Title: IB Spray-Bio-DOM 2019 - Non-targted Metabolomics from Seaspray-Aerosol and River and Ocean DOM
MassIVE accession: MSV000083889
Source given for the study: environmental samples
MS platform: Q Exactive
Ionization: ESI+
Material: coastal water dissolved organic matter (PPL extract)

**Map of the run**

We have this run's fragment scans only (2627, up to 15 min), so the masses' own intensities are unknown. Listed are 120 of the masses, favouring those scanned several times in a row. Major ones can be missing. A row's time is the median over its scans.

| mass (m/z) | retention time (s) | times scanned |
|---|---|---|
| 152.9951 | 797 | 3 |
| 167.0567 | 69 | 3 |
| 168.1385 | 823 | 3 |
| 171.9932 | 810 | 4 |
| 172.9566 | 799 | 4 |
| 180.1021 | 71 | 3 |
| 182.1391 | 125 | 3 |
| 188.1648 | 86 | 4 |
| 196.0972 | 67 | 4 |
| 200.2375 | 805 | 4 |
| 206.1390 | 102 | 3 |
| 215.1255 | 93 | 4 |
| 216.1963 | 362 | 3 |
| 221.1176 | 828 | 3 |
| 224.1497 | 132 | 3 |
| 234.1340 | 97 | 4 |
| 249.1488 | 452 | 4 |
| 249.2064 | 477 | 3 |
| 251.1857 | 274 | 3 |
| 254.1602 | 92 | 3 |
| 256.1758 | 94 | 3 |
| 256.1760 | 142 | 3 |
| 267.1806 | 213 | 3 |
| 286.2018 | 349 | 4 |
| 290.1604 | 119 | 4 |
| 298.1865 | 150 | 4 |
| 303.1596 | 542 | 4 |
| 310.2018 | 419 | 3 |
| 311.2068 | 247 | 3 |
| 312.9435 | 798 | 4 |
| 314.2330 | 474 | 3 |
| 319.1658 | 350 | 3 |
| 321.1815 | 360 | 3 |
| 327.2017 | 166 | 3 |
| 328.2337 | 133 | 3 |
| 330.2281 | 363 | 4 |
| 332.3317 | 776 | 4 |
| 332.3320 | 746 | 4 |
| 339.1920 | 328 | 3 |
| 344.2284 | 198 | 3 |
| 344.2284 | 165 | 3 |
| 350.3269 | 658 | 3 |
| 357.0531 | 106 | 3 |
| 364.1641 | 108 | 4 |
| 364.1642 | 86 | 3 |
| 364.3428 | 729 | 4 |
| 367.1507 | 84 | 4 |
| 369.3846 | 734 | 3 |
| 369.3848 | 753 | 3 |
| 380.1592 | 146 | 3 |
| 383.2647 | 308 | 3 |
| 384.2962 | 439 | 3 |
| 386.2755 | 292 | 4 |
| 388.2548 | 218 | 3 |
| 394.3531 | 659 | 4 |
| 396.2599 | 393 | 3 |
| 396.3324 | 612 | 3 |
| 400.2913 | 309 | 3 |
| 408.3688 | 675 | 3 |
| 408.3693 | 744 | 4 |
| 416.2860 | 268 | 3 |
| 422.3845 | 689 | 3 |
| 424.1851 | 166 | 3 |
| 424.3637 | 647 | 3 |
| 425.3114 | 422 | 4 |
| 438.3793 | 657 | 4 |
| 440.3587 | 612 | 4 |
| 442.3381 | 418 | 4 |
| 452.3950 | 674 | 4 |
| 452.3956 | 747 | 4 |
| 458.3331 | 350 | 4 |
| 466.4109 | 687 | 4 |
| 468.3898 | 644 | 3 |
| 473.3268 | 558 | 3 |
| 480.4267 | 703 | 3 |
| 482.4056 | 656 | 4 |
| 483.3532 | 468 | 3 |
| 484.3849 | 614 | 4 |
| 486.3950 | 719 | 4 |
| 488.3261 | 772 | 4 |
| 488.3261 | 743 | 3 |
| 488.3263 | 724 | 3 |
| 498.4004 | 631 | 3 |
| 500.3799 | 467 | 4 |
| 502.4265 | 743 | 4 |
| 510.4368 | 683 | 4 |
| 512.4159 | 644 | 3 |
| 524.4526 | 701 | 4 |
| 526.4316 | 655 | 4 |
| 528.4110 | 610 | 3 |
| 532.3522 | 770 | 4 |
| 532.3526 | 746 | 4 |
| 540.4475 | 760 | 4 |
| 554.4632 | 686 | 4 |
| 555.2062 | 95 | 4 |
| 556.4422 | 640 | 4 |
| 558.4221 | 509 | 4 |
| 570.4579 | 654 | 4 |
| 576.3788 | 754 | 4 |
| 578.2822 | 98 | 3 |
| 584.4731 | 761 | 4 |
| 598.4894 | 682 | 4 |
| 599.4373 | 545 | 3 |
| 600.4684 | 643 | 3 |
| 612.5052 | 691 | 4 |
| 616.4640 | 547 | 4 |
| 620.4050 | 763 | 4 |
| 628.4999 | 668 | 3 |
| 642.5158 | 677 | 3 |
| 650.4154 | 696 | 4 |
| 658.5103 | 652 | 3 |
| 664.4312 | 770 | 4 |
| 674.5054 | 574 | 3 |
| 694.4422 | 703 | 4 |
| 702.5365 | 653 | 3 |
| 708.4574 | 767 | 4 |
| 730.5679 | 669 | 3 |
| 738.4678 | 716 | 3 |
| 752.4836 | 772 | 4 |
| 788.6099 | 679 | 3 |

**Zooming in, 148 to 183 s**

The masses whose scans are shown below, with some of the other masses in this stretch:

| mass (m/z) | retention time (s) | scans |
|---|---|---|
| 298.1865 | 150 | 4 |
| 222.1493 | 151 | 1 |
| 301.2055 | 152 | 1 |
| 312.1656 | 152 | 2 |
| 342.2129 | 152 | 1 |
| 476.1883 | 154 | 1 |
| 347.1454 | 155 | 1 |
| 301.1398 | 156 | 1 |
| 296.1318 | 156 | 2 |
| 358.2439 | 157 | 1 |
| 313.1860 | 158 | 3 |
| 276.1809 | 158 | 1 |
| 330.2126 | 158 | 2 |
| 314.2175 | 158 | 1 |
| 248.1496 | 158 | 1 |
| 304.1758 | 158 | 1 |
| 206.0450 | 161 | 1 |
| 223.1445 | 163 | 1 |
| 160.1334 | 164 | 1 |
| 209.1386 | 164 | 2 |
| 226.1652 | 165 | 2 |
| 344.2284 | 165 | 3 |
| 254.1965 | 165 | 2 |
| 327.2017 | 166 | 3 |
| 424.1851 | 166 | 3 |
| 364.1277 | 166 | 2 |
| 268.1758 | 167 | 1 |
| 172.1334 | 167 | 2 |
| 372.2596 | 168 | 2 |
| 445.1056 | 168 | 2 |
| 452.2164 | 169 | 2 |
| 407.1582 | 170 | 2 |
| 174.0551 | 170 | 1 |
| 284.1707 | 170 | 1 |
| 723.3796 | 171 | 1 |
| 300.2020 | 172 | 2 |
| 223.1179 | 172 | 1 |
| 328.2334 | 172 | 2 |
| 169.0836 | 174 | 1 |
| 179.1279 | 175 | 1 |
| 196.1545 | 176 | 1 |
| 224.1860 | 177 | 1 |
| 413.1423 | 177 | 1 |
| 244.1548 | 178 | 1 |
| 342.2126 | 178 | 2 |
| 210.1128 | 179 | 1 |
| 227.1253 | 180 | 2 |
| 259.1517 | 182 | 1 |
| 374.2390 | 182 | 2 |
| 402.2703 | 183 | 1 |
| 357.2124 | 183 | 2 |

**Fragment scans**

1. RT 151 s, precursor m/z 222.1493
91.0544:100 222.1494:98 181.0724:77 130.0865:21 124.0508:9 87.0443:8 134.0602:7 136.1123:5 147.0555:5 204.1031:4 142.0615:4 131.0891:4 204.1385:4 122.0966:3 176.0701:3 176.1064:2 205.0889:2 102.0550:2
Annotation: Composition C13H20NO2+; not identified further.
Peak formulas, by exact mass: 222.1494 C13H20NO2+ (precursor); 136.1123 C9H14N+ (C4H6O2 lost); 134.0602 C8H8NO+ (C5H12O lost); 130.0865 C6H12NO2+ (C7H8 lost); 91.0544 C7H7+; 87.0443 C4H7O2+

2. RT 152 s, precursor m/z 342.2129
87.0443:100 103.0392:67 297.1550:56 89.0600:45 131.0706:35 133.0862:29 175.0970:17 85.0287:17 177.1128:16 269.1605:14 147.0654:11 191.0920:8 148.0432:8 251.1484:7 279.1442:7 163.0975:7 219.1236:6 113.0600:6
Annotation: Likely formula C14H28O8 ([M+NH4]+, ion C14H32NO8+).
Structure candidates for C14H28O8 [M+NH4]+, most likely first: CCOC(=O)COCCOCCOCCOCCOCCO, p=13%; formylmethyl hexaethylene glycol, O=CCOCCOCCOCCOCCOCCOCCO, p=9%; none of these, p=78%
Peak formulas, by exact mass: 297.1550 C12H25O8+ (C2H7N lost); 279.1442 C12H23O7+; 269.1605 C11H25O7+ (C3H7NO lost); 251.1484 C11H23O6+ (C3H9NO2 lost); 177.1128 C8H17O4+; 175.0970 C8H15O4+; 163.0975 C7H15O4+; 147.0654 C6H11O4+; 131.0706 C6H11O3+; 113.0600 C6H9O2+; 103.0392 C4H7O3+; 89.0600 C4H9O2+; 87.0443 C4H7O2+; 85.0287 C4H5O2+

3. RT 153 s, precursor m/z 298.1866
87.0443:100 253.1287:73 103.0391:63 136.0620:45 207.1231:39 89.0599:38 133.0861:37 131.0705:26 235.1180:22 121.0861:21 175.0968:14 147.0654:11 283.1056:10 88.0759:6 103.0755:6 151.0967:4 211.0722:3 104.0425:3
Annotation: Likely formula C12H24O7 ([M+NH4]+, ion C12H28NO7+).
Structure candidates for C12H24O7 [M+NH4]+, most likely first: CCOC(=O)COCCOCCOCCOCCO, p=48%; none of these, p=52%
Peak formulas, by exact mass: 253.1287 C10H21O7+ (C2H7N lost); 235.1180 C10H19O6+; 207.1231 C9H19O5+ (C3H9NO2 lost); 151.0967 C6H15O4+; 147.0654 C6H11O4+; 131.0705 C6H11O3+; 121.0861 C5H13O3+; 103.0755 C5H11O2+; 103.0391 C4H7O3+; 89.0599 C4H9O2+; 87.0443 C4H7O2+

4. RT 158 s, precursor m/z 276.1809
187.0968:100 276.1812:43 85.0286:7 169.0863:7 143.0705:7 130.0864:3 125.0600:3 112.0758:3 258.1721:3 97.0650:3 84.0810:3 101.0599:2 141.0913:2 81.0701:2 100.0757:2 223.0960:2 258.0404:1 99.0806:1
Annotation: Ion C13H26NO5+; neutral C13H25NO5, RDBE 2; structure open.
Peak formulas, by exact mass: 276.1812 C13H26NO5+ (precursor); 187.0968 C9H15O4+ (C4H11NO lost); 143.0705 C7H11O3+; 85.0286 C4H5O2+

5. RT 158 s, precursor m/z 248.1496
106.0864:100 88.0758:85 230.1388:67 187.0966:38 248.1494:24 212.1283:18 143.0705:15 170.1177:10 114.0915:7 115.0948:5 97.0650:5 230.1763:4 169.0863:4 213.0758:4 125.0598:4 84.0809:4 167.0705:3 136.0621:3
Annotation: Likely formula C11H21NO5 ([M+H]+, ion C11H22NO5+).
Peak formulas, by exact mass: 248.1494 C11H22NO5+ (precursor); 230.1388 C11H20NO4+ (H2O lost); 212.1283 C11H18NO3+ (2 H2O lost); 187.0966 C9H15O4+ (C2H7NO lost); 170.1177 C9H16NO2+ (C2H6O3 lost); 169.0863 C9H13O3+; 143.0705 C7H11O3+; 125.0598 C7H9O2+; 114.0915 C6H12NO+; 106.0864 C4H12NO2+; 97.0650 C6H9O+; 88.0758 C4H10NO+

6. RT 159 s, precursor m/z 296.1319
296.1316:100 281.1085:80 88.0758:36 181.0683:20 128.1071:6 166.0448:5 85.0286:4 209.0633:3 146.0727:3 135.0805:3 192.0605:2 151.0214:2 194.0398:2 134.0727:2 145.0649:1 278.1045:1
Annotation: Likely formula C15H21NO3S ([M+H]+, ion C15H22NO3S+). Class: Benzene and substituted derivatives.
Structure candidates for C15H21NO3S [M+H]+, most likely first: CS(=O)c1ccc(C(=O)C(C)(C)N2CCOCC2)cc1 (in silico), p=22%; none of these, p=78%
Peak formulas, by exact mass: 296.1316 C15H22NO3S+ (precursor); 281.1085 C14H19NO3S+•; 209.0633 C11H13O2S+ (C4H9NO lost); 181.0683 C10H13OS+; 128.1071 C7H14NO+; 88.0758 C4H10NO+; 85.0286 C4H5O2+

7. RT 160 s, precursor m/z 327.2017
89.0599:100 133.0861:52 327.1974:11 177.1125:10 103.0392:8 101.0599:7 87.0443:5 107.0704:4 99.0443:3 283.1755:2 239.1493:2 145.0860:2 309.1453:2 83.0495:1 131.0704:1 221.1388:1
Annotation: Composition C14H31O8+; not identified further.
Peak formulas, by exact mass: 177.1125 C8H17O4+; 103.0392 C4H7O3+; 101.0599 C5H9O2+; 89.0599 C4H9O2+; 87.0443 C4H7O2+

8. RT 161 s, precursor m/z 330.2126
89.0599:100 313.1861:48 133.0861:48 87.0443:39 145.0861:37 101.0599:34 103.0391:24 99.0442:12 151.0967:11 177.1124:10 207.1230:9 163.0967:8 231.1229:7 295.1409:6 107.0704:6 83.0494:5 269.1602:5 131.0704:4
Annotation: Likely formula C13H28O8 ([M+NH4]+, ion C13H32NO8+). Class: Glycerolipids.
Structure candidates for C13H28O8 [M+NH4]+, most likely first: OCCOCCOCCOCC(O)COCCOCCO (in silico), p=7%; OCCOCCOCCOCCOCC(O)COCCO (in silico), p=4%; pentaerythritol ethoxylate (3/4 EO/OH), OCCOCC(COCCO)(COCCO)COCCO, p=3%; none of these, p=86%
Peak formulas, by exact mass: 313.1861 C13H29O8+ (NH3 lost); 269.1602 C11H25O7+ (C2H7NO lost); 231.1229 C11H19O5+; 177.1124 C8H17O4+; 163.0967 C7H15O4+; 151.0967 C6H15O4+; 145.0861 C7H13O3+; 131.0704 C6H11O3+; 107.0704 C4H11O3+; 103.0391 C4H7O3+; 101.0599 C5H9O2+; 99.0442 C5H7O2+; 89.0599 C4H9O2+; 87.0443 C4H7O2+; 83.0494 C5H7O+

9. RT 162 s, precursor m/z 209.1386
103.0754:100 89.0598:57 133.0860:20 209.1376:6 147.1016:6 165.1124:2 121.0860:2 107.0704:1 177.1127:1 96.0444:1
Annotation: Composition C9H21O5+; not identified further.
Peak formulas, by exact mass: 209.1376 C9H21O5+ (precursor); 147.1016 C7H15O3+ (C2H6O2 lost); 103.0754 C5H11O2+; 89.0598 C4H9O2+

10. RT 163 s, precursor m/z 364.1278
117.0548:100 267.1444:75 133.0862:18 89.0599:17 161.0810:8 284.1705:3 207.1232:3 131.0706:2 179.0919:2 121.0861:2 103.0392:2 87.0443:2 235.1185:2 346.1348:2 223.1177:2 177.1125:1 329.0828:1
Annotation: Likely formula C11H22O10S ([M+NH4]+, ion C11H26NO10S+). Class: Organic sulfuric acids and derivatives.
Structure candidates for C11H22O10S [M+NH4]+, most likely first: COC(=O)COCCOCCOCCOCCOS(=O)(=O)O (in silico), p=22%; none of these, p=78%
Peak formulas, by exact mass: 267.1444 C11H23O7+ (H3NO3S lost); 161.0810 C7H13O4+; 117.0548 C5H9O3+; 89.0599 C4H9O2+

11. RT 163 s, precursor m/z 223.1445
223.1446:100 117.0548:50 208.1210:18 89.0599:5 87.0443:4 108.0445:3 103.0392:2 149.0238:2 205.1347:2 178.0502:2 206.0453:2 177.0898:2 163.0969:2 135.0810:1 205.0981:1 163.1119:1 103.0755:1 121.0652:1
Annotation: Best ion formula, uncertain: C12H19N2O2+.

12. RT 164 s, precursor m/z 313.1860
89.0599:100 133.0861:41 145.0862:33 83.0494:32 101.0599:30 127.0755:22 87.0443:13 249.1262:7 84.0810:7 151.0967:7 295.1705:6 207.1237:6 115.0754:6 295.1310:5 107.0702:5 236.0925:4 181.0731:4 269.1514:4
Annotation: Elutes with scan 8, and the two masses fit one molecule, C13H28O8, as [M+NH4]+ there and [M+H]+ here. From this scan alone: Ranked ion formulas (unconfirmed): C13H29O8+, score 0.53. If right, neutral C13H28O8, [M+H]+. Under C13H29O8+: peaks explained: 207.1237 C9H19O5+, 151.0967 C6H15O4+, 145.0862 C7H13O3+, 127.0755 C7H11O2+, 115.0754 C6H11O2+, 107.0702 C4H11O3+, 101.0599 C5H9O2+, 89.0599 C4H9O2+, 87.0443 C4H7O2+, 83.0494 C5H7O+. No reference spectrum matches.

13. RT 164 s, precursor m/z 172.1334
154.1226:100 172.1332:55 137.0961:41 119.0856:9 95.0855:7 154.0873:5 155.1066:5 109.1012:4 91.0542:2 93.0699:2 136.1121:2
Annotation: [M+H]+, C9H17NO2, NCC1(CC(=O)O)CCCCC1, gabapentin [level 2].
Peak formulas, by exact mass: 172.1332 C9H18NO2+ (precursor); 155.1066 C9H15O2+ (NH3 lost); 154.1226 C9H16NO+ (H2O lost); 137.0961 C9H13O+ (H2O + NH3 lost); 136.1121 C9H14N+ (2 H2O lost); 119.0856 C9H11+ (2 H2O + NH3 lost); 109.1012 C8H13+ (CH5NO2 lost); 95.0855 C7H11+ (C2H7NO2 lost); 93.0699 C7H9+; 91.0542 C7H7+

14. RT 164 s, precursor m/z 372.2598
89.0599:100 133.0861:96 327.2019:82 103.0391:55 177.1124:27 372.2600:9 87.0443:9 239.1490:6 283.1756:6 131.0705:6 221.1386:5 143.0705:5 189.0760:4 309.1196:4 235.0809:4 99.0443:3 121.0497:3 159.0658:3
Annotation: Best ion formula, uncertain: C16H38NO8+.
Peak formulas, by exact mass: 372.2600 C16H38NO8+ (precursor); 327.2019 C14H31O8+ (C2H7N lost); 283.1756 C12H27O7+ (C4H11NO lost); 239.1490 C10H23O6+; 189.0760 C8H13O5+; 177.1124 C8H17O4+; 143.0705 C7H11O3+; 131.0705 C6H11O3+; 103.0391 C4H7O3+; 89.0599 C4H9O2+; 87.0443 C4H7O2+

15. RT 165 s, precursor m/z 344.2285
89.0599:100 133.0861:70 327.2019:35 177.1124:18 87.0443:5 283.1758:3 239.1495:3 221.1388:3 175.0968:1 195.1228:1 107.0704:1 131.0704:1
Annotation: Tentatively heptaethylene glycol, OCCOCCOCCOCCOCCOCCOCCO (C14H30O8, [M+NH4]+).
Structure candidates for C14H30O8 [M+NH4]+, most likely first: heptaethylene glycol, OCCOCCOCCOCCOCCOCCOCCO, p=56%; none of these, p=44%
Peak formulas, by exact mass: 327.2019 C14H31O8+ (NH3 lost); 177.1124 C8H17O4+; 89.0599 C4H9O2+; 87.0443 C4H7O2+

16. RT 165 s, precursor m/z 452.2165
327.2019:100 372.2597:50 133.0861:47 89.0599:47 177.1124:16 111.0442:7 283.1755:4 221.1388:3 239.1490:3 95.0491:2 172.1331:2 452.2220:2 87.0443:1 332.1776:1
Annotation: Mass differences fit SO3 to 372.2597. Fragments with one fitting formula: 111.0442 C6H7O2+, 89.0599 C4H9O2+. Often a marker: 89.0599 (polyethylene glycol unit); isomers are possible. No formula scored well. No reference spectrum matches.

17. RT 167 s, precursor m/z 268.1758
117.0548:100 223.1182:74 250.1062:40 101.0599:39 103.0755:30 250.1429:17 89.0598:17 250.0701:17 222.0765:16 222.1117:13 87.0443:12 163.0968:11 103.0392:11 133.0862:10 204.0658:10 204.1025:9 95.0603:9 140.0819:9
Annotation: Likely formula C11H22O6 ([M+NH4]+, ion C11H26NO6+).
Structure candidates for C11H22O6 [M+NH4]+, most likely first: methyl 2-[2-[2-(2-ethoxyethoxy)ethoxy]ethoxy]acetate, CCOCCOCCOCCOCC(=O)OC, p=11%; none of these, p=89%
Peak formulas, by exact mass: 223.1182 C9H19O6+ (C2H7N lost); 163.0968 C7H15O4+; 117.0548 C5H9O3+; 103.0755 C5H11O2+; 103.0392 C4H7O3+; 101.0599 C5H9O2+; 89.0598 C4H9O2+; 87.0443 C4H7O2+

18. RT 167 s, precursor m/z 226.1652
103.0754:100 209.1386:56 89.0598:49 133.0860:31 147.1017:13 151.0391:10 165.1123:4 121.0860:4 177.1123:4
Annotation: [M+NH4]+ of C9H20O5, probably COCCOCCOCCOCCO.
Structure candidates for C9H20O5 [M+NH4]+, most likely first: COCCOCCOCCOCCO, p=81%; none of these, p=19%
Peak formulas, by exact mass: 209.1386 C9H21O5+ (NH3 lost); 165.1123 C7H17O4+ (C2H7NO lost); 147.1017 C7H15O3+ (piece *CCOCCOCCOC); 103.0754 C5H11O2+ (piece *CCOCCOC); 89.0598 C4H9O2+

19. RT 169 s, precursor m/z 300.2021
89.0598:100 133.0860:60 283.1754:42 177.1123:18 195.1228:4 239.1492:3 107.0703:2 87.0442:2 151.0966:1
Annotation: [M+NH4]+ of C12H26O7, probably Hexaethylene glycol, OCCOCCOCCOCCOCCOCCO.
Structure candidates for C12H26O7 [M+NH4]+, most likely first: Hexaethylene glycol, OCCOCCOCCOCCOCCOCCO, p=77%; none of these, p=23%
Peak formulas, by exact mass: 283.1754 C12H27O7+ (NH3 lost); 89.0598 C4H9O2+ (piece *CCOCCO)

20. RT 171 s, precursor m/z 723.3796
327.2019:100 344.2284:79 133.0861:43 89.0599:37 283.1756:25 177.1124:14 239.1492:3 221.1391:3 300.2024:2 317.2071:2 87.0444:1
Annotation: Fragments with one fitting formula: 89.0599 C4H9O2+. Often a marker: 89.0599 (polyethylene glycol unit); isomers are possible. No formula scored well. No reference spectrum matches.

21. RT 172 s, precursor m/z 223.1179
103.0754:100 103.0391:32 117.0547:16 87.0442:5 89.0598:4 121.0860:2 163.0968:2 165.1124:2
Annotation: Likely formula C9H18O6 ([M+H]+, ion C9H19O6+).
Peak formulas, by exact mass: 117.0547 C5H9O3+; 103.0754 C5H11O2+; 103.0391 C4H7O3+; 87.0442 C4H7O2+

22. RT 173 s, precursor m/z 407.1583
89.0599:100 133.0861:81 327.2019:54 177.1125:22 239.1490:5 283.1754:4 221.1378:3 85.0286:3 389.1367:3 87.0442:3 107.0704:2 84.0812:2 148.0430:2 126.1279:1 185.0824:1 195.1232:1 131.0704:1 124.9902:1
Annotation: [M+H]+ of C14H30O11S, probably O=S(=O)(O)OCCOCCOCCOCCOCCOCCOCCO. Class: Organic sulfuric acids and derivatives.
Structure candidates for C14H30O11S [M+H]+, most likely first: O=S(=O)(O)OCCOCCOCCOCCOCCOCCOCCO, p=74%; none of these, p=26%
Peak formulas, by exact mass: 327.2019 C14H31O8+ (piece *OCCOCCOCCOCCOCCOCCOCCO); 239.1490 C10H23O6+ (piece *OCCOCCOCCOCCOCCO); 177.1125 C8H17O4+ (piece *CCOCCOCCOCCO); 89.0599 C4H9O2+ (piece *CCOCCO)

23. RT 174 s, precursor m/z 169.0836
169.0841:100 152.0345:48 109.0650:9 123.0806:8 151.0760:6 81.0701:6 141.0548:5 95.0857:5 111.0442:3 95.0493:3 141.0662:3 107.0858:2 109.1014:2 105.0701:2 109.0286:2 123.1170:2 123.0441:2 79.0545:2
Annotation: Composition C7H14NaO3+; not identified further. Another ion of the same compound would help confirm this.

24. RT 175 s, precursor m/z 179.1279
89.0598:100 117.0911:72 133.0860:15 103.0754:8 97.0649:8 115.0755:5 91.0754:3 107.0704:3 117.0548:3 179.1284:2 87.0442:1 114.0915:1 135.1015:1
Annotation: Composition C8H19O4+; not identified further.
Peak formulas, by exact mass: 179.1284 C8H19O4+ (precursor); 117.0911 C6H13O2+ (C2H6O2 lost); 115.0755 C6H11O2+; 103.0754 C5H11O2+ (C3H8O2 lost); 97.0649 C6H9O+; 89.0598 C4H9O2+ (C4H10O2 lost)

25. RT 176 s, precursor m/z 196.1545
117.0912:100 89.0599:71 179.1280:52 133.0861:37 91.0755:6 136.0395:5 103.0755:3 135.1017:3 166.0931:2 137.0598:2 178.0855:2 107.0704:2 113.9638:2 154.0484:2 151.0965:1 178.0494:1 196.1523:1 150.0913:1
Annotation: [M+NH4]+ of C8H18O4, probably 2-[2-(2-Ethoxyethoxy)ethoxy]ethanol, CCOCCOCCOCCO. Class: Organooxygen compounds.
Structure candidates for C8H18O4 [M+NH4]+, most likely first: 2-[2-(2-Ethoxyethoxy)ethoxy]ethanol, CCOCCOCCOCCO, p=74%; none of these, p=26%
Peak formulas, by exact mass: 179.1280 C8H19O4+ (NH3 lost); 117.0912 C6H13O2+ (piece *CCOCCOCC); 91.0755 C4H11O2+; 89.0599 C4H9O2+

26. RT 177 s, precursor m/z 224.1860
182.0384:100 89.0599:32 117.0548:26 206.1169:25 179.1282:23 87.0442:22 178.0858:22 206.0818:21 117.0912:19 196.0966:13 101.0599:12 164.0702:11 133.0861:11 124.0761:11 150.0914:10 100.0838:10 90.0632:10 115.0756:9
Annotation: Composition C10H26NO4+; not identified further. This scan alone may not settle the call.

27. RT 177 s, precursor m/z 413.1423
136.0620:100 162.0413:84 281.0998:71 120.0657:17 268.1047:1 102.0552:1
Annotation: Neutral formula C15H20N6O8 ([M+H]+); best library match N6-Threonylcarbamoyladenosine, SMILES OC(=O)C(NC(=O)Nc1ncnc2c1ncn2C1OC(CO)C(O)C1O)C(C)O.
Peak formulas, by exact mass: 281.0998 C10H13N6O4+ (piece *n1cnc2c(NC(=O)NC(C(=O)O)C(C)O)ncnc21); 162.0413 C6H4N5O+; 136.0620 C5H6N5+ protonated adenine; 120.0657 C4H10NO3+ (piece *NC(C(=O)O)C(C)O); 102.0552 C4H8NO2+

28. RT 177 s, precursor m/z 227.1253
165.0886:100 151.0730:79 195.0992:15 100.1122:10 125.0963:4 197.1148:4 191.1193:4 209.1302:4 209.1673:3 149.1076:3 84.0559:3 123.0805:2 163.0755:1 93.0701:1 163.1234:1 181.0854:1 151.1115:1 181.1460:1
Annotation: Mass differences fit CH4O to 195.0992. No formula scored well. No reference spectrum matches.

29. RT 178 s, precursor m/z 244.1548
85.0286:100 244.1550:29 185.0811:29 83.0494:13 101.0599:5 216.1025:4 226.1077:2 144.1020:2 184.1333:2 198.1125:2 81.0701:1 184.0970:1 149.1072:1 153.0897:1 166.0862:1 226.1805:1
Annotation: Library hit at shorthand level: CAR 5:1 | C12H22NO4 | [M]+. Double-bond position and branching are not determined.
Peak formulas, by exact mass: 244.1550 C12H22NO4+ (precursor); 185.0811 C9H13O4+ (C3H9N lost); 144.1020 C7H14NO2+; 101.0599 C5H9O2+; 85.0286 C4H5O2+; 83.0494 C5H7O+

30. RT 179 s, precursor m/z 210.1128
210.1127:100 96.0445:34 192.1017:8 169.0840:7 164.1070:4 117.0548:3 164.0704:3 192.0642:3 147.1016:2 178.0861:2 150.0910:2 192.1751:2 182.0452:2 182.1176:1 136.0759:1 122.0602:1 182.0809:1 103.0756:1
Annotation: Composition C11H16NO3+; not identified further.
Peak formulas, by exact mass: 210.1127 C11H16NO3+ (precursor); 192.1017 C11H14NO2+ (H2O lost); 182.1176 C10H16NO2+ (CO lost); 178.0861 C10H12NO2+ (CH4O lost); 164.1070 C10H14NO+ (CH2O2 lost); 164.0704 C9H10NO2+ (C2H6O lost); 150.0910 C9H12NO+ (C2H4O2 lost); 136.0759 C8H10NO+ (C3H6O2 lost); 117.0548 C5H9O3+ (C6H7N lost); 96.0445 C5H6NO+

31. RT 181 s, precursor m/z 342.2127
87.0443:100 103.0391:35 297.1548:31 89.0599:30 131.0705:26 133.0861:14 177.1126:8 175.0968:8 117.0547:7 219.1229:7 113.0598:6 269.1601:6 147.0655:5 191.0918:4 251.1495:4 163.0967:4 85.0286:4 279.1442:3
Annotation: Likely formula C14H28O8 ([M+NH4]+, ion C14H32NO8+).
Structure candidates for C14H28O8 [M+NH4]+, most likely first: CCOC(=O)COCCOCCOCCOCCOCCO, p=13%; formylmethyl hexaethylene glycol, O=CCOCCOCCOCCOCCOCCOCCO, p=9%; none of these, p=78%
Peak formulas, by exact mass: 297.1548 C12H25O8+ (C2H7N lost); 269.1601 C11H25O7+ (C3H7NO lost); 251.1495 C11H23O6+ (C3H9NO2 lost); 177.1126 C8H17O4+; 175.0968 C8H15O4+; 147.0655 C6H11O4+; 131.0705 C6H11O3+; 117.0547 C5H9O3+; 113.0598 C6H9O2+; 103.0391 C4H7O3+; 89.0599 C4H9O2+; 87.0443 C4H7O2+

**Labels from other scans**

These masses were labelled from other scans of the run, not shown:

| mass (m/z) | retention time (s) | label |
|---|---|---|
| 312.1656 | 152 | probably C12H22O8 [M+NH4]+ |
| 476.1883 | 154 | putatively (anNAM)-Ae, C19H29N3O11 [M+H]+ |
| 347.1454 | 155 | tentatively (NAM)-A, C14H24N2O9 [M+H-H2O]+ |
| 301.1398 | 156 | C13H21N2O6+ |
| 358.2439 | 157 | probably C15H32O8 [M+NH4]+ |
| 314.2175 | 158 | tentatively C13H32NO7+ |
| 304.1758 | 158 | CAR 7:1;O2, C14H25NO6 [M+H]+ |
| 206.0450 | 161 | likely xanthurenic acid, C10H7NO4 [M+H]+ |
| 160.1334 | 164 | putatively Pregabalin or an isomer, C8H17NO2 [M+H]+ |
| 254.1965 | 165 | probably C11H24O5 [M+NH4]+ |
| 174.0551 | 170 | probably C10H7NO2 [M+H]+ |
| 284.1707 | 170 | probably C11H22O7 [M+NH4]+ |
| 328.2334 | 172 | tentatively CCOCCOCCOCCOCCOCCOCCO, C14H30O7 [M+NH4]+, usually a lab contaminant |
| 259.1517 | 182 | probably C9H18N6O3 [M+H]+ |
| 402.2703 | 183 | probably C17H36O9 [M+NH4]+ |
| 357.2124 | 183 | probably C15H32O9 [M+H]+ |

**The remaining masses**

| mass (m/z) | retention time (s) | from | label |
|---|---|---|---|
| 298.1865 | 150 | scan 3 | probably C12H24O7 [M+NH4]+, in a PEG-type series, so probably a contaminant |
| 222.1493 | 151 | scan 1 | C13H20NO2+ |
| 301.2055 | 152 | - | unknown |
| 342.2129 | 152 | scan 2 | probably C14H28O8 [M+NH4]+, in a PEG-type series, so probably a contaminant |
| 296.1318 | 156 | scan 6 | probably C15H21NO3S [M+H]+ |
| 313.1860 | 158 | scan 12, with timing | probably [M+H]+ of the molecule that gives 330.2126 (C13H28O8), in a PEG-type series, so probably a contaminant |
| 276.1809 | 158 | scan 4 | C13H26NO5+ |
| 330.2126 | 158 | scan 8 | probably C13H28O8 [M+NH4]+, in a PEG-type series, so probably a contaminant |
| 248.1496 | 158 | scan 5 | probably C11H21NO5 [M+H]+ |
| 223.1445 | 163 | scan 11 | tentatively C12H19N2O2+ |
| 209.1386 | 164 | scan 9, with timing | probably [M+H]+ of the molecule that gives 226.1652 (likely COCCOCCOCCOCCO), usually a lab contaminant |
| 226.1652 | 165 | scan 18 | likely COCCOCCOCCOCCO, C9H20O5 [M+NH4]+, usually a lab contaminant |
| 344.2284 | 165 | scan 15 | tentatively heptaethylene glycol, C14H30O8 [M+NH4]+, usually a lab contaminant |
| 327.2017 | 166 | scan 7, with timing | probably [M+H]+ of the molecule that gives 344.2284 (tentatively heptaethylene glycol), usually a lab contaminant |
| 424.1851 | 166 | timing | probably [M+NH4]+ of the molecule that gives 407.1582 (likely O=S(=O)(O)OCCOCCOCCOCCOCCOCCOCCO), usually a lab contaminant |
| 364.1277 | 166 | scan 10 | probably C11H22O10S [M+NH4]+, in a PEG-type series, so probably a contaminant |
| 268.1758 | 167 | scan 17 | probably C11H22O6 [M+NH4]+ |
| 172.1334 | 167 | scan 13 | putatively gabapentin, C9H17NO2 [M+H]+ |
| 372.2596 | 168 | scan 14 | tentatively C16H38NO8+, in a PEG-type series, so probably a contaminant |
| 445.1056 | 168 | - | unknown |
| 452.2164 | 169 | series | probably an ethoxylated polymer, in a series 44.026 Da apart in neutral mass |
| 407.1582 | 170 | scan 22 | likely O=S(=O)(O)OCCOCCOCCOCCOCCOCCOCCO, C14H30O11S [M+H]+, usually a lab contaminant |
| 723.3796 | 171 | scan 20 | unknown |
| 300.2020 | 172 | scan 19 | likely Hexaethylene glycol, C12H26O7 [M+NH4]+, usually a lab contaminant |
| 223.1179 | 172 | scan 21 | probably C9H18O6 [M+H]+, in a PEG-type series, so probably a contaminant |
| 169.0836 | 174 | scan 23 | probably C7H14NaO3+ |
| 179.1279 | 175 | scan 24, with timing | probably [M+H]+ of the molecule that gives 196.1545 (likely 2-[2-(2-Ethoxyethoxy)ethoxy]ethanol), usually a lab contaminant |
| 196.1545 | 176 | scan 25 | likely 2-[2-(2-Ethoxyethoxy)ethoxy]ethanol, C8H18O4 [M+NH4]+, usually a lab contaminant |
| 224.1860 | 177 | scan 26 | probably C10H26NO4+ |
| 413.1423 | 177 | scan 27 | putatively N6-Threonylcarbamoyladenosine, C15H20N6O8 [M+H]+ |
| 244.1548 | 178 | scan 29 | putatively CAR 5:1, C12H22NO4 [M]+ |
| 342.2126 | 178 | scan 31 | probably C14H28O8 [M+NH4]+, in a PEG-type series, so probably a contaminant |
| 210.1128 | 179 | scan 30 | C11H16NO3+ |
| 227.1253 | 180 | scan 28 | unknown |
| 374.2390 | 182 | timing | probably [M+NH4]+ of the molecule that gives 357.2124 (C15H32O9) |

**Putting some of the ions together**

- At 158 s, 2 masses probably come from one molecule, C13H28O8, in a PEG-type series, so probably a contaminant: 330.2126 [M+NH4]+ and 313.1860 [M+H]+.
- At 165 s, 2 masses probably come from one molecule, likely COCCOCCOCCOCCO (C9H20O5), usually a lab contaminant: 226.1652 [M+NH4]+ and 209.1386 [M+H]+.
- At 165 s, 2 masses probably come from one molecule, tentatively heptaethylene glycol (C14H30O8), usually a lab contaminant: 344.2284 [M+NH4]+ and 327.2017 [M+H]+.
- At 170 s, 2 masses probably come from one molecule, likely O=S(=O)(O)OCCOCCOCCOCCOCCOCCOCCO (C14H30O11S), usually a lab contaminant: 407.1582 [M+H]+ and 424.1851 [M+NH4]+.
- At 176 s, 2 masses probably come from one molecule, likely 2-[2-(2-Ethoxyethoxy)ethoxy]ethanol (C8H18O4), usually a lab contaminant: 196.1545 [M+NH4]+ and 179.1279 [M+H]+.
- At 183 s, 2 masses probably come from one molecule, C15H32O9: 357.2124 [M+H]+ and 374.2390 [M+NH4]+.